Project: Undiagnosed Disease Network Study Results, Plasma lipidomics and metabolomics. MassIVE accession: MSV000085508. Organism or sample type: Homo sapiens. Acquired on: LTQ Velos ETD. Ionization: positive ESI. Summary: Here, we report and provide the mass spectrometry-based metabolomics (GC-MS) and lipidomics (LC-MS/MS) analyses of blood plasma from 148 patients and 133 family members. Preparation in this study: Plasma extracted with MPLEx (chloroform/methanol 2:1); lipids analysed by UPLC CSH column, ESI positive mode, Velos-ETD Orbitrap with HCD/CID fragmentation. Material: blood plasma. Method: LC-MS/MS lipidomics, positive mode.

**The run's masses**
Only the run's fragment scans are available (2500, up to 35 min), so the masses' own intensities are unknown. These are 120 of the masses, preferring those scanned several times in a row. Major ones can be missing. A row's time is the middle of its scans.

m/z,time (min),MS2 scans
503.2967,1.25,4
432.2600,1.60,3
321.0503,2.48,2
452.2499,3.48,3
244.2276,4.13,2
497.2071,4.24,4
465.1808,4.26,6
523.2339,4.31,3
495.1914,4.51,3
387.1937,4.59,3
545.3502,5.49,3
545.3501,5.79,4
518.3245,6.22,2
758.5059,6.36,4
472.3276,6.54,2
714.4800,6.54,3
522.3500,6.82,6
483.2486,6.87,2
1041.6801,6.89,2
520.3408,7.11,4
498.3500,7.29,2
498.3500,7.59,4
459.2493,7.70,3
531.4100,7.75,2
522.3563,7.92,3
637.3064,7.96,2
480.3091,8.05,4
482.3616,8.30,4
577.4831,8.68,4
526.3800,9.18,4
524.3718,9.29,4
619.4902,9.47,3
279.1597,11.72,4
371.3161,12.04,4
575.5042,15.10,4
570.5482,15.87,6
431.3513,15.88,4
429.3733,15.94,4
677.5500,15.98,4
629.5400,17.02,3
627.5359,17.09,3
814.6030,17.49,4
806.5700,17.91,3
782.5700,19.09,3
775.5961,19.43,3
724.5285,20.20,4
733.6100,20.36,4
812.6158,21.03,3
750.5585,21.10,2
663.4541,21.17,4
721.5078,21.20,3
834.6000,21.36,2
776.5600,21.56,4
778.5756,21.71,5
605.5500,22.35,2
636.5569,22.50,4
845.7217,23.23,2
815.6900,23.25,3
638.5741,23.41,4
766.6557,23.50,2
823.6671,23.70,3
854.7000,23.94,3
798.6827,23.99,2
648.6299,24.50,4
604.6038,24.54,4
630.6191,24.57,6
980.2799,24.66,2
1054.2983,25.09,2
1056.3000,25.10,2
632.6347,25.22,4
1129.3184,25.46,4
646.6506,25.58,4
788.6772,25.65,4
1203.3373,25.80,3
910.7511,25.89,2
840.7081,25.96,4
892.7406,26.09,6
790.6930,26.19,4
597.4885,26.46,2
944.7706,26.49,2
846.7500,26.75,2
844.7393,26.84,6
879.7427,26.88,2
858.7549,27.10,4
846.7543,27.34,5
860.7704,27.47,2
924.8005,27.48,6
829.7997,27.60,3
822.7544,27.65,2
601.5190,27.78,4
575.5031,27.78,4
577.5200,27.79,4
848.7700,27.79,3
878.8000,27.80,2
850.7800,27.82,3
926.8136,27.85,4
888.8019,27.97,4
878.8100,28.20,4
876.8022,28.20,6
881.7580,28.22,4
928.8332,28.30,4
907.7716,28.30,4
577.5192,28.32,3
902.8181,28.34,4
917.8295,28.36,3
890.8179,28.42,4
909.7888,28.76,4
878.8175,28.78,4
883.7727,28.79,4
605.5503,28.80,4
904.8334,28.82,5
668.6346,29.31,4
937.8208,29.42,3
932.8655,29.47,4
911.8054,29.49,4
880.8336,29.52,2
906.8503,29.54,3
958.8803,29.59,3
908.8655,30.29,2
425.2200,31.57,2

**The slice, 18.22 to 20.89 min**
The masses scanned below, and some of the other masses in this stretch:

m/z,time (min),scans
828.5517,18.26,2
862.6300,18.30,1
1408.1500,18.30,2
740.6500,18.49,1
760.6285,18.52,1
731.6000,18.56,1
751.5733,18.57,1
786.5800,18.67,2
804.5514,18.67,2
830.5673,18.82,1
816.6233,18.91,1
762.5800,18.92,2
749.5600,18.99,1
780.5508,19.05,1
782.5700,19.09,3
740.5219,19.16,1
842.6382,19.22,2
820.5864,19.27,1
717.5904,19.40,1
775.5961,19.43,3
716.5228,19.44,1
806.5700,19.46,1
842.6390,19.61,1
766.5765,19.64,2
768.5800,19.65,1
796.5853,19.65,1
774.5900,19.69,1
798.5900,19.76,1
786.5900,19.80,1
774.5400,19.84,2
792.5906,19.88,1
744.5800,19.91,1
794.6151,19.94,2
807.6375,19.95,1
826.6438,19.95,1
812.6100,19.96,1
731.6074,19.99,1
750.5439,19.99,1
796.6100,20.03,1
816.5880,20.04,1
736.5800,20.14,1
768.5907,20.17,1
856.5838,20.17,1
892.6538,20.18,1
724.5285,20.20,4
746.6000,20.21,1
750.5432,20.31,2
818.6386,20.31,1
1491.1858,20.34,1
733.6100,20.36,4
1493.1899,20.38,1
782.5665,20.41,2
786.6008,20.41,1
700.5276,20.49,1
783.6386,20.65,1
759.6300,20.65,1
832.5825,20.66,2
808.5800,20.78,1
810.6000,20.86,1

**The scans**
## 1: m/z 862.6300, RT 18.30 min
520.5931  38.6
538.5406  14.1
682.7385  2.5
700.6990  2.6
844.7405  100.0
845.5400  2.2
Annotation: Best ion formula, uncertain: C46H88NO13+. A better scan would help confirm this. Much of the strong signal is not assigned to this ion.

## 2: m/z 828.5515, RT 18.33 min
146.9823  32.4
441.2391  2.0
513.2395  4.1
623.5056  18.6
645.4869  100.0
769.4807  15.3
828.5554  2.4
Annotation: Likely formula C46H80NO8P ([M+Na]+, ion C46H80NNaO8P+). Confidence 0.98. Likely class: Glycerophospholipids.
Peak formulas, by exact mass:
  828.5554 C46H80NNaO8P+ precursor
  769.4807 C43H71NaO8P+
  623.5056 C41H67O4+
  513.2395 C27H39NaO6P+
  146.9823 C2H5NaO4P+

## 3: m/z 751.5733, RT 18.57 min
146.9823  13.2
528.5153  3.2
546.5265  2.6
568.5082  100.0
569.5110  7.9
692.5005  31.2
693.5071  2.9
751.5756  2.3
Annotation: Likely formula C41H81N2O6P ([M+Na]+, ion C41H81N2NaO6P+). Confidence 0.95. Likely class: Sphingolipids.
Peak formulas, by exact mass:
  751.5756 C41H81N2NaO6P+ precursor
  692.5005 C38H72NNaO6P+
  146.9823 C2H5NaO4P+

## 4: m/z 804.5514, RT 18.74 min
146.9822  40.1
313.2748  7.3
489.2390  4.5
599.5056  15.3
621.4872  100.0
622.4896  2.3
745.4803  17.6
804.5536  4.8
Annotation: Likely formula C44H80NO8P ([M+Na]+, ion C44H80NNaO8P+). Confidence 0.95. Likely class: Glycerophospholipids.
Peak formulas, by exact mass:
  804.5536 C44H80NNaO8P+ precursor
  745.4803 C41H71NaO8P+
  599.5056 C39H67O4+
  489.2390 C25H39NaO6P+
  313.2748 C19H37O3+
  146.9822 C2H5NaO4P+

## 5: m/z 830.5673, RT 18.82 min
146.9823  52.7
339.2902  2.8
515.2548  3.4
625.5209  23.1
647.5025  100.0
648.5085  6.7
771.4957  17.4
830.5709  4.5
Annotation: Likely formula C46H82NO8P ([M+Na]+, ion C46H82NNaO8P+). Confidence 0.78. Likely class: Glycerophospholipids.
Peak formulas, by exact mass:
  830.5709 C46H82NNaO8P+ precursor
  771.4957 C43H73NaO8P+
  625.5209 C41H69O4+
  146.9823 C2H5NaO4P+

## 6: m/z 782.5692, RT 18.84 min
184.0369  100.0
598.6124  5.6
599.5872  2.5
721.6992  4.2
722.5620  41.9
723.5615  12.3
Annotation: Probably PC 36:4, C44H80NO8P, as [M+H]+. Confidence 0.72.
Peak formulas, by exact mass:
  722.5620 C43H79O6P+•
  184.0369 C4H11NO5P+

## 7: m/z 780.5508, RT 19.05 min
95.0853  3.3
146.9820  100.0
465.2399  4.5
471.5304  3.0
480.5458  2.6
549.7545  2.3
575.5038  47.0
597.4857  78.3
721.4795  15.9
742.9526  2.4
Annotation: Likely formula C42H80NO8P ([M+Na]+, ion C42H80NNaO8P+). Confidence 0.83. Likely class: Glycerophospholipids.
Peak formulas, by exact mass:
  721.4795 C39H71NaO8P+
  465.2399 C23H39NaO6P+
  146.9820 C2H5NaO4P+

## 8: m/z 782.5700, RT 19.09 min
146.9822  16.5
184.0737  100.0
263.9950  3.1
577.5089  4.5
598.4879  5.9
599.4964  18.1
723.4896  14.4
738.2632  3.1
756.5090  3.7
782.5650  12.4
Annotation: Best ion formula, uncertain: C42H82NNaO8P+. Confidence 0.64.
Peak formulas, by exact mass:
  782.5650 C42H82NNaO8P+ precursor
  146.9822 C2H5NaO4P+

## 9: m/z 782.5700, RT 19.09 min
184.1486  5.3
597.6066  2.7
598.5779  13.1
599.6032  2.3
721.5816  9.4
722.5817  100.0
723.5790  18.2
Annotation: Best ion formula, uncertain: C44H81NO8P+. A better scan would help confirm this.

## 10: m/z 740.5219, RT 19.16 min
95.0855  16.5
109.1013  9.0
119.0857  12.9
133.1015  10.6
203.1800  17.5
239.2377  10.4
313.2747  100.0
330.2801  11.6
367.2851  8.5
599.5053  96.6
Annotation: phosphatidylethanolamine; PE 36:4; C41H74NO8P; [M+H]+.
Peak formulas, by exact mass:
  599.5053 C39H67O4+
  367.2851 C22H39O4+
  330.2801 C22H36NO+
  313.2747 C19H37O3+
  239.2377 C16H31O+
  203.1800 C15H23+
  133.1015 C10H13+
  119.0857 C9H11+
  109.1013 C8H13+
  95.0855 C7H11+

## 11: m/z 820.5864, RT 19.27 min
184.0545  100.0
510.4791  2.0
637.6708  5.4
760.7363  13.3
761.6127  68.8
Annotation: Best ion formula, uncertain: C47H83NO8P+. A better scan would help confirm this. Much of the strong signal is not assigned to this ion.

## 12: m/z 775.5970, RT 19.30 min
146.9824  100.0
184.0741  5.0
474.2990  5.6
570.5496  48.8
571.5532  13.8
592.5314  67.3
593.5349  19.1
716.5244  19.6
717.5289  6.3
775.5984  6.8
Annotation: Best ion formula, uncertain: C42H84N2O8P+. A better scan would help confirm this. Confidence 0.80.
Peak formulas, by exact mass:
  775.5984 C42H84N2O8P+ precursor
  716.5244 C39H75NO8P+
  592.5314 C37H70NO4+
  474.2990 C24H45NO6P+
  184.0741 C5H15NO4P+

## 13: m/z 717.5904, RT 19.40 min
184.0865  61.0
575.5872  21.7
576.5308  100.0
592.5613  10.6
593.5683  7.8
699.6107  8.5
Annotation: Best ion formula, uncertain: C40H82N2O6P+. A better scan would help confirm this.

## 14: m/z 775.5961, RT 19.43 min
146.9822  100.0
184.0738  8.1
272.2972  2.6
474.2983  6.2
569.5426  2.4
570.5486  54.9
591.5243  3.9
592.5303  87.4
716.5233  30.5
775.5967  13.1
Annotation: Best ion formula, uncertain: C42H84N2O8P+. A better scan would help confirm this. Confidence 0.74.
Peak formulas, by exact mass:
  775.5967 C42H84N2O8P+ precursor
  716.5233 C39H75NO8P+
  592.5303 C37H70NO4+
  570.5486 C35H72NO4+
  474.2983 C24H45NO6P+
  184.0738 C5H15NO4P+

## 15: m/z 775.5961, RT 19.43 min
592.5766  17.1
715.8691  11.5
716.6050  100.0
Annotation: Best ion formula, uncertain: C42H84N2O8P+. A better scan would help confirm this.

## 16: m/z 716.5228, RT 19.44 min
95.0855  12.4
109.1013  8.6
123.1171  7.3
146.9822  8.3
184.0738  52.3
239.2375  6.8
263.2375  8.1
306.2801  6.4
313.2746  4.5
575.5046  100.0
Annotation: Ion formula C39H75NO8P+; adduct and structure open. Confidence 1.00. Likely class: Glycerophospholipids.
Peak formulas, by exact mass:
  575.5046 C37H67O4+
  313.2746 C19H37O3+
  306.2801 C20H36NO+
  263.2375 C18H31O+
  239.2375 C16H31O+
  184.0738 C5H15NO4P+
  123.1171 C9H15+
  109.1013 C8H13+
  95.0855 C7H11+

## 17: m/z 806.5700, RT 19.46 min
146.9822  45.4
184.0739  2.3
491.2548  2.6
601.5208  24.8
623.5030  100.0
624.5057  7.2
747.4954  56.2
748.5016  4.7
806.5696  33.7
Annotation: Best ion formula, uncertain: C44H82NNaO8P+. Confidence 0.74.
Peak formulas, by exact mass:
  806.5696 C44H82NNaO8P+ precursor
  747.4954 C41H73NaO8P+
  601.5208 C39H69O4+
  146.9822 C2H5NaO4P+

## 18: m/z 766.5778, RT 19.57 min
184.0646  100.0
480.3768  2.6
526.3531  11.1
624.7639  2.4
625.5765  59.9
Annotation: Best ion formula, uncertain: C44H81NO7P+. A better scan would help confirm this. Confidence 0.54.

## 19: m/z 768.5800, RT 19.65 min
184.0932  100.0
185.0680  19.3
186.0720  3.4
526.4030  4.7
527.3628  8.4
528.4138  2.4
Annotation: Best ion formula, uncertain: C44H81NO7P+. The selected precursor is its M+2 isotope peak.

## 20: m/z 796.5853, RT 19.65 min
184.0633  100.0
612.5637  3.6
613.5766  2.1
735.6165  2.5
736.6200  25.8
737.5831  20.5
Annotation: Best ion formula, uncertain: C45H83NO8P+. A better scan would help confirm this.

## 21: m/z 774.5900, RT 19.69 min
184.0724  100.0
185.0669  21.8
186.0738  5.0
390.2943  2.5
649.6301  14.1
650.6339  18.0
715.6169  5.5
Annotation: Best ion formula, uncertain: C43H83NO8P+. The selected precursor is its M+2 isotope peak.

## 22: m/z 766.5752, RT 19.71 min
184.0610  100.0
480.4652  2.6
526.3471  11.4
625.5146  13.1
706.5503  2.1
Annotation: Ion formula C44H81NO7P+; adduct and structure open. Confidence 0.92. Likely class: Glycerophospholipids.
Peak formulas, by exact mass:
  184.0610 C8H10NO4+

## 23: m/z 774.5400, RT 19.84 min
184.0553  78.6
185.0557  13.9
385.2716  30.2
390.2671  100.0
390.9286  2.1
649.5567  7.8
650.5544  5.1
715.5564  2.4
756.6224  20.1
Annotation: Best ion formula, uncertain: C45H77NO7P+. A better scan would help confirm this.

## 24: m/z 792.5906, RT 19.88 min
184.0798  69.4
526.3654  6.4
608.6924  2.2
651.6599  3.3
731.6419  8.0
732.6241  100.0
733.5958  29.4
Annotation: Best ion formula, uncertain: C46H83NO7P+. Much of the strong signal is not assigned to this ion.

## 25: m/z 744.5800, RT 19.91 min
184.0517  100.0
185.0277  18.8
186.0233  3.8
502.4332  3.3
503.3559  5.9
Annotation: Best ion formula, uncertain: C42H81NO7P+. The selected precursor is its M+2 isotope peak. Confidence 0.51.

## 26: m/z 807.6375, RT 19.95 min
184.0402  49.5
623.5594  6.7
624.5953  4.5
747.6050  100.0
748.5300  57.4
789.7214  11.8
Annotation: Probably SM 42:5;O2, C47H87N2O6P, as [M+H]+. A better scan would help confirm this. Confidence 0.75.
Peak formulas, by exact mass:
  747.6050 C46H84O5P+
  184.0402 C11H6NO2+

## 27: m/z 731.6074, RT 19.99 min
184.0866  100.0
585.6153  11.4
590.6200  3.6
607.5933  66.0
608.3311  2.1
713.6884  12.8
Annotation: Best ion formula, uncertain: C41H84N2O6P+. A better scan would help confirm this. Confidence 0.84.

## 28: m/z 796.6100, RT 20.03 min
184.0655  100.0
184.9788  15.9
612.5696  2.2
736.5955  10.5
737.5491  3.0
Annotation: Best ion formula, uncertain: C46H85NO7P+. The selected precursor is its M+2 isotope peak. Confidence 0.52.

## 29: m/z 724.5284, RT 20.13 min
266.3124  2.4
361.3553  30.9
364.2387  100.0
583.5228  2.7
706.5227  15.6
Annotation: Best ion formula, uncertain: C41H75NO7P+. A better scan would help confirm this. Confidence 0.83.

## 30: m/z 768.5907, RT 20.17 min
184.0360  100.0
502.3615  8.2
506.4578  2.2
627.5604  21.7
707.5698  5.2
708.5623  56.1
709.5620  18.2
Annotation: Best ion formula, uncertain: C44H83NO7P+. A better scan would help confirm this.

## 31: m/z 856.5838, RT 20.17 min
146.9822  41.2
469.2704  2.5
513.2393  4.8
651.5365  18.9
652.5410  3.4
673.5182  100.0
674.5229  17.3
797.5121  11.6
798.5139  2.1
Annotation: A weak lead: PC 40:6, C48H84NO8P, [M+Na]+. Confidence 0.61.
Peak formulas, by exact mass:
  797.5121 C45H75NaO8P+
  513.2393 C27H39NaO6P+
  146.9822 C2H5NaO4P+

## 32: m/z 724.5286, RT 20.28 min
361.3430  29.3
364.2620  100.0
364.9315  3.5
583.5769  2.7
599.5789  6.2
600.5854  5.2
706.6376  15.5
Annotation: Best ion formula, uncertain: C41H75NO7P+. Confidence 0.85. Likely class: Glycerophospholipids.
Peak formulas, by exact mass:
  364.2620 C18H39NO4P+

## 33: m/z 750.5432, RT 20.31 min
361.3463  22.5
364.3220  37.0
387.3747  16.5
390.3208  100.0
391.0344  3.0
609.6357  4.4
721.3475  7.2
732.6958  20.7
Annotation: Best ion formula, uncertain: C43H77NO7P+.

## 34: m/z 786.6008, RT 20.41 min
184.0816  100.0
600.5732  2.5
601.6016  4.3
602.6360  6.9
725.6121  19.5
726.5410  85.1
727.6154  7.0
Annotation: Best ion formula, uncertain: C44H85NO8P+. A better scan would help confirm this.

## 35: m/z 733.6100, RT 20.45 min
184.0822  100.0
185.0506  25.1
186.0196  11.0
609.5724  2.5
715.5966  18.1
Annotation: Tentative formulas, best first: C44H81N2O6+ 0.54. If right, neutral C44H80N2O6, [M+H]+. If C44H81N2O6+: fragment formulas: 715.5966 C44H79N2O5+, 184.0822 C5H14NO6+.

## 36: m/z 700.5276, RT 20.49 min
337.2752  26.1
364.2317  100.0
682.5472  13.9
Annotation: Best ion formula, uncertain: C39H75NO7P+. Confidence 0.83. Likely class: Glycerophospholipids.
Peak formulas, by exact mass:
  337.2752 C21H37O3+

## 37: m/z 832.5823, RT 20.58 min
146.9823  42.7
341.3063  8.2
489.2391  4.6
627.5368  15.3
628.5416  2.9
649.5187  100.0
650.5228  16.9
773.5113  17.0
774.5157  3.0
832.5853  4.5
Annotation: A weak lead: PC 38:4, C46H84NO8P, [M+Na]+. Confidence 0.50.
Peak formulas, by exact mass:
  832.5853 C46H84NNaO8P+ precursor
  773.5113 C43H75NaO8P+
  627.5368 C41H71O4+
  489.2391 C25H39NaO6P+
  341.3063 C21H41O3+
  146.9823 C2H5NaO4P+

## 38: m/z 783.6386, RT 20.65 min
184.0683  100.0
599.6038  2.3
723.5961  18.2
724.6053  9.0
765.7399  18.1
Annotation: Best ion formula, uncertain: C45H88N2O6P+.

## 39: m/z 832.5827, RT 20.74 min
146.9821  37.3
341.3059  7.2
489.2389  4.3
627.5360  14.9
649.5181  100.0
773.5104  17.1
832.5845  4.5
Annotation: A weak lead: PC 38:4, C46H84NO8P, [M+Na]+. Confidence 0.50.
Peak formulas, by exact mass:
  832.5845 C46H84NNaO8P+ precursor
  773.5104 C43H75NaO8P+
  489.2389 C25H39NaO6P+
  341.3059 C21H41O3+
  146.9821 C2H5NaO4P+

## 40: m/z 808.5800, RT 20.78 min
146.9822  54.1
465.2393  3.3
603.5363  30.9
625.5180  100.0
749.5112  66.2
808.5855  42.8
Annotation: Best ion formula, uncertain: C44H84NNaO8P+. Confidence 0.64. Likely class: Glycerophospholipids.
Peak formulas, by exact mass:
  808.5855 C44H84NNaO8P+ precursor
  749.5112 C41H75NaO8P+
  603.5363 C39H71O4+
  146.9822 C2H5NaO4P+

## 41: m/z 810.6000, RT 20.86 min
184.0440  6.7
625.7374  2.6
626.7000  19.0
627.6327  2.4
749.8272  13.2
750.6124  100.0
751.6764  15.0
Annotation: Best ion formula, uncertain: C46H85NO8P+.

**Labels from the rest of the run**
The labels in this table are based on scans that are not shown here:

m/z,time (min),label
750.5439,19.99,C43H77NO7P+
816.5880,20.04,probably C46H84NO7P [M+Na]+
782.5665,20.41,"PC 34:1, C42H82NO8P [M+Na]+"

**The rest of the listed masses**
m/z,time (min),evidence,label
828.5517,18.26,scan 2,probably C46H80NO8P [M+Na]+
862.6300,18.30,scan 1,tentatively C46H88NO13+ (the spectrum may be mixed)
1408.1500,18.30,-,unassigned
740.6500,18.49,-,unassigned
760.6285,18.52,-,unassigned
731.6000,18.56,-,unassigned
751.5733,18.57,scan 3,probably C41H81N2O6P [M+Na]+
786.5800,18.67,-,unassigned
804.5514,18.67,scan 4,probably C44H80NO8P [M+Na]+
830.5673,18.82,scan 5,probably C46H82NO8P [M+Na]+
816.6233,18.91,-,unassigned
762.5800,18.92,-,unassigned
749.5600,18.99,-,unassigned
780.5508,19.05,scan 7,probably C42H80NO8P [M+Na]+
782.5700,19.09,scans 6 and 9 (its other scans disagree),"likely PC 36:4, C44H80NO8P [M+H]+"
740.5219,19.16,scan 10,"PE 36:4, C41H74NO8P [M+H]+"
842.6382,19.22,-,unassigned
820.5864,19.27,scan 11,tentatively C47H83NO8P+ (the spectrum may be mixed)
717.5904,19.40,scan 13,tentatively C40H82N2O6P+
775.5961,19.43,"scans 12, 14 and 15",tentatively C42H84N2O8P+
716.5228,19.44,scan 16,C39H75NO8P+
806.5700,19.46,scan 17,tentatively C44H82NNaO8P+
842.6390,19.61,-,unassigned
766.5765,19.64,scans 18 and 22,tentatively C44H81NO7P+
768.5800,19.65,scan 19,perhaps an isotope peak of C44H81NO7P+
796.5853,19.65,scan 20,tentatively C45H83NO8P+
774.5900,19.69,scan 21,perhaps an isotope peak of C43H83NO8P+
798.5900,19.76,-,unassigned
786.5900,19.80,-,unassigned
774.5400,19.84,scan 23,tentatively C45H77NO7P+
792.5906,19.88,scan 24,tentatively C46H83NO7P+ (the spectrum may be mixed)
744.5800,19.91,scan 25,perhaps an isotope peak of C42H81NO7P+
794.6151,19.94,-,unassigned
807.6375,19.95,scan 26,"likely SM 42:5;O2, C47H87N2O6P [M+H]+"
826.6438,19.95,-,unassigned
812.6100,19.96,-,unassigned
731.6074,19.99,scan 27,tentatively C41H84N2O6P+
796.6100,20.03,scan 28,perhaps an isotope peak of C46H85NO7P+
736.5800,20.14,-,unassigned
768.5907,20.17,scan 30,tentatively C44H83NO7P+
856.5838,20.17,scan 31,"tentatively PC 40:6, C48H84NO8P [M+Na]+"
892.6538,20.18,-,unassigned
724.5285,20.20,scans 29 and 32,tentatively C41H75NO7P+
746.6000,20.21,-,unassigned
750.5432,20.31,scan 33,tentatively C43H77NO7P+
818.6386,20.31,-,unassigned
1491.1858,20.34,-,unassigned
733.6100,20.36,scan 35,unassigned
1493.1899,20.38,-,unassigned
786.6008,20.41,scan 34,tentatively C44H85NO8P+
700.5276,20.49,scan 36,tentatively C39H75NO7P+
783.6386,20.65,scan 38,tentatively C45H88N2O6P+
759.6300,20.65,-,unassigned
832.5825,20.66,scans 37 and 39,"tentatively PC 38:4, C46H84NO8P [M+Na]+"
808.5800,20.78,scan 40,tentatively C44H84NNaO8P+
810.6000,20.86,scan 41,tentatively C46H85NO8P+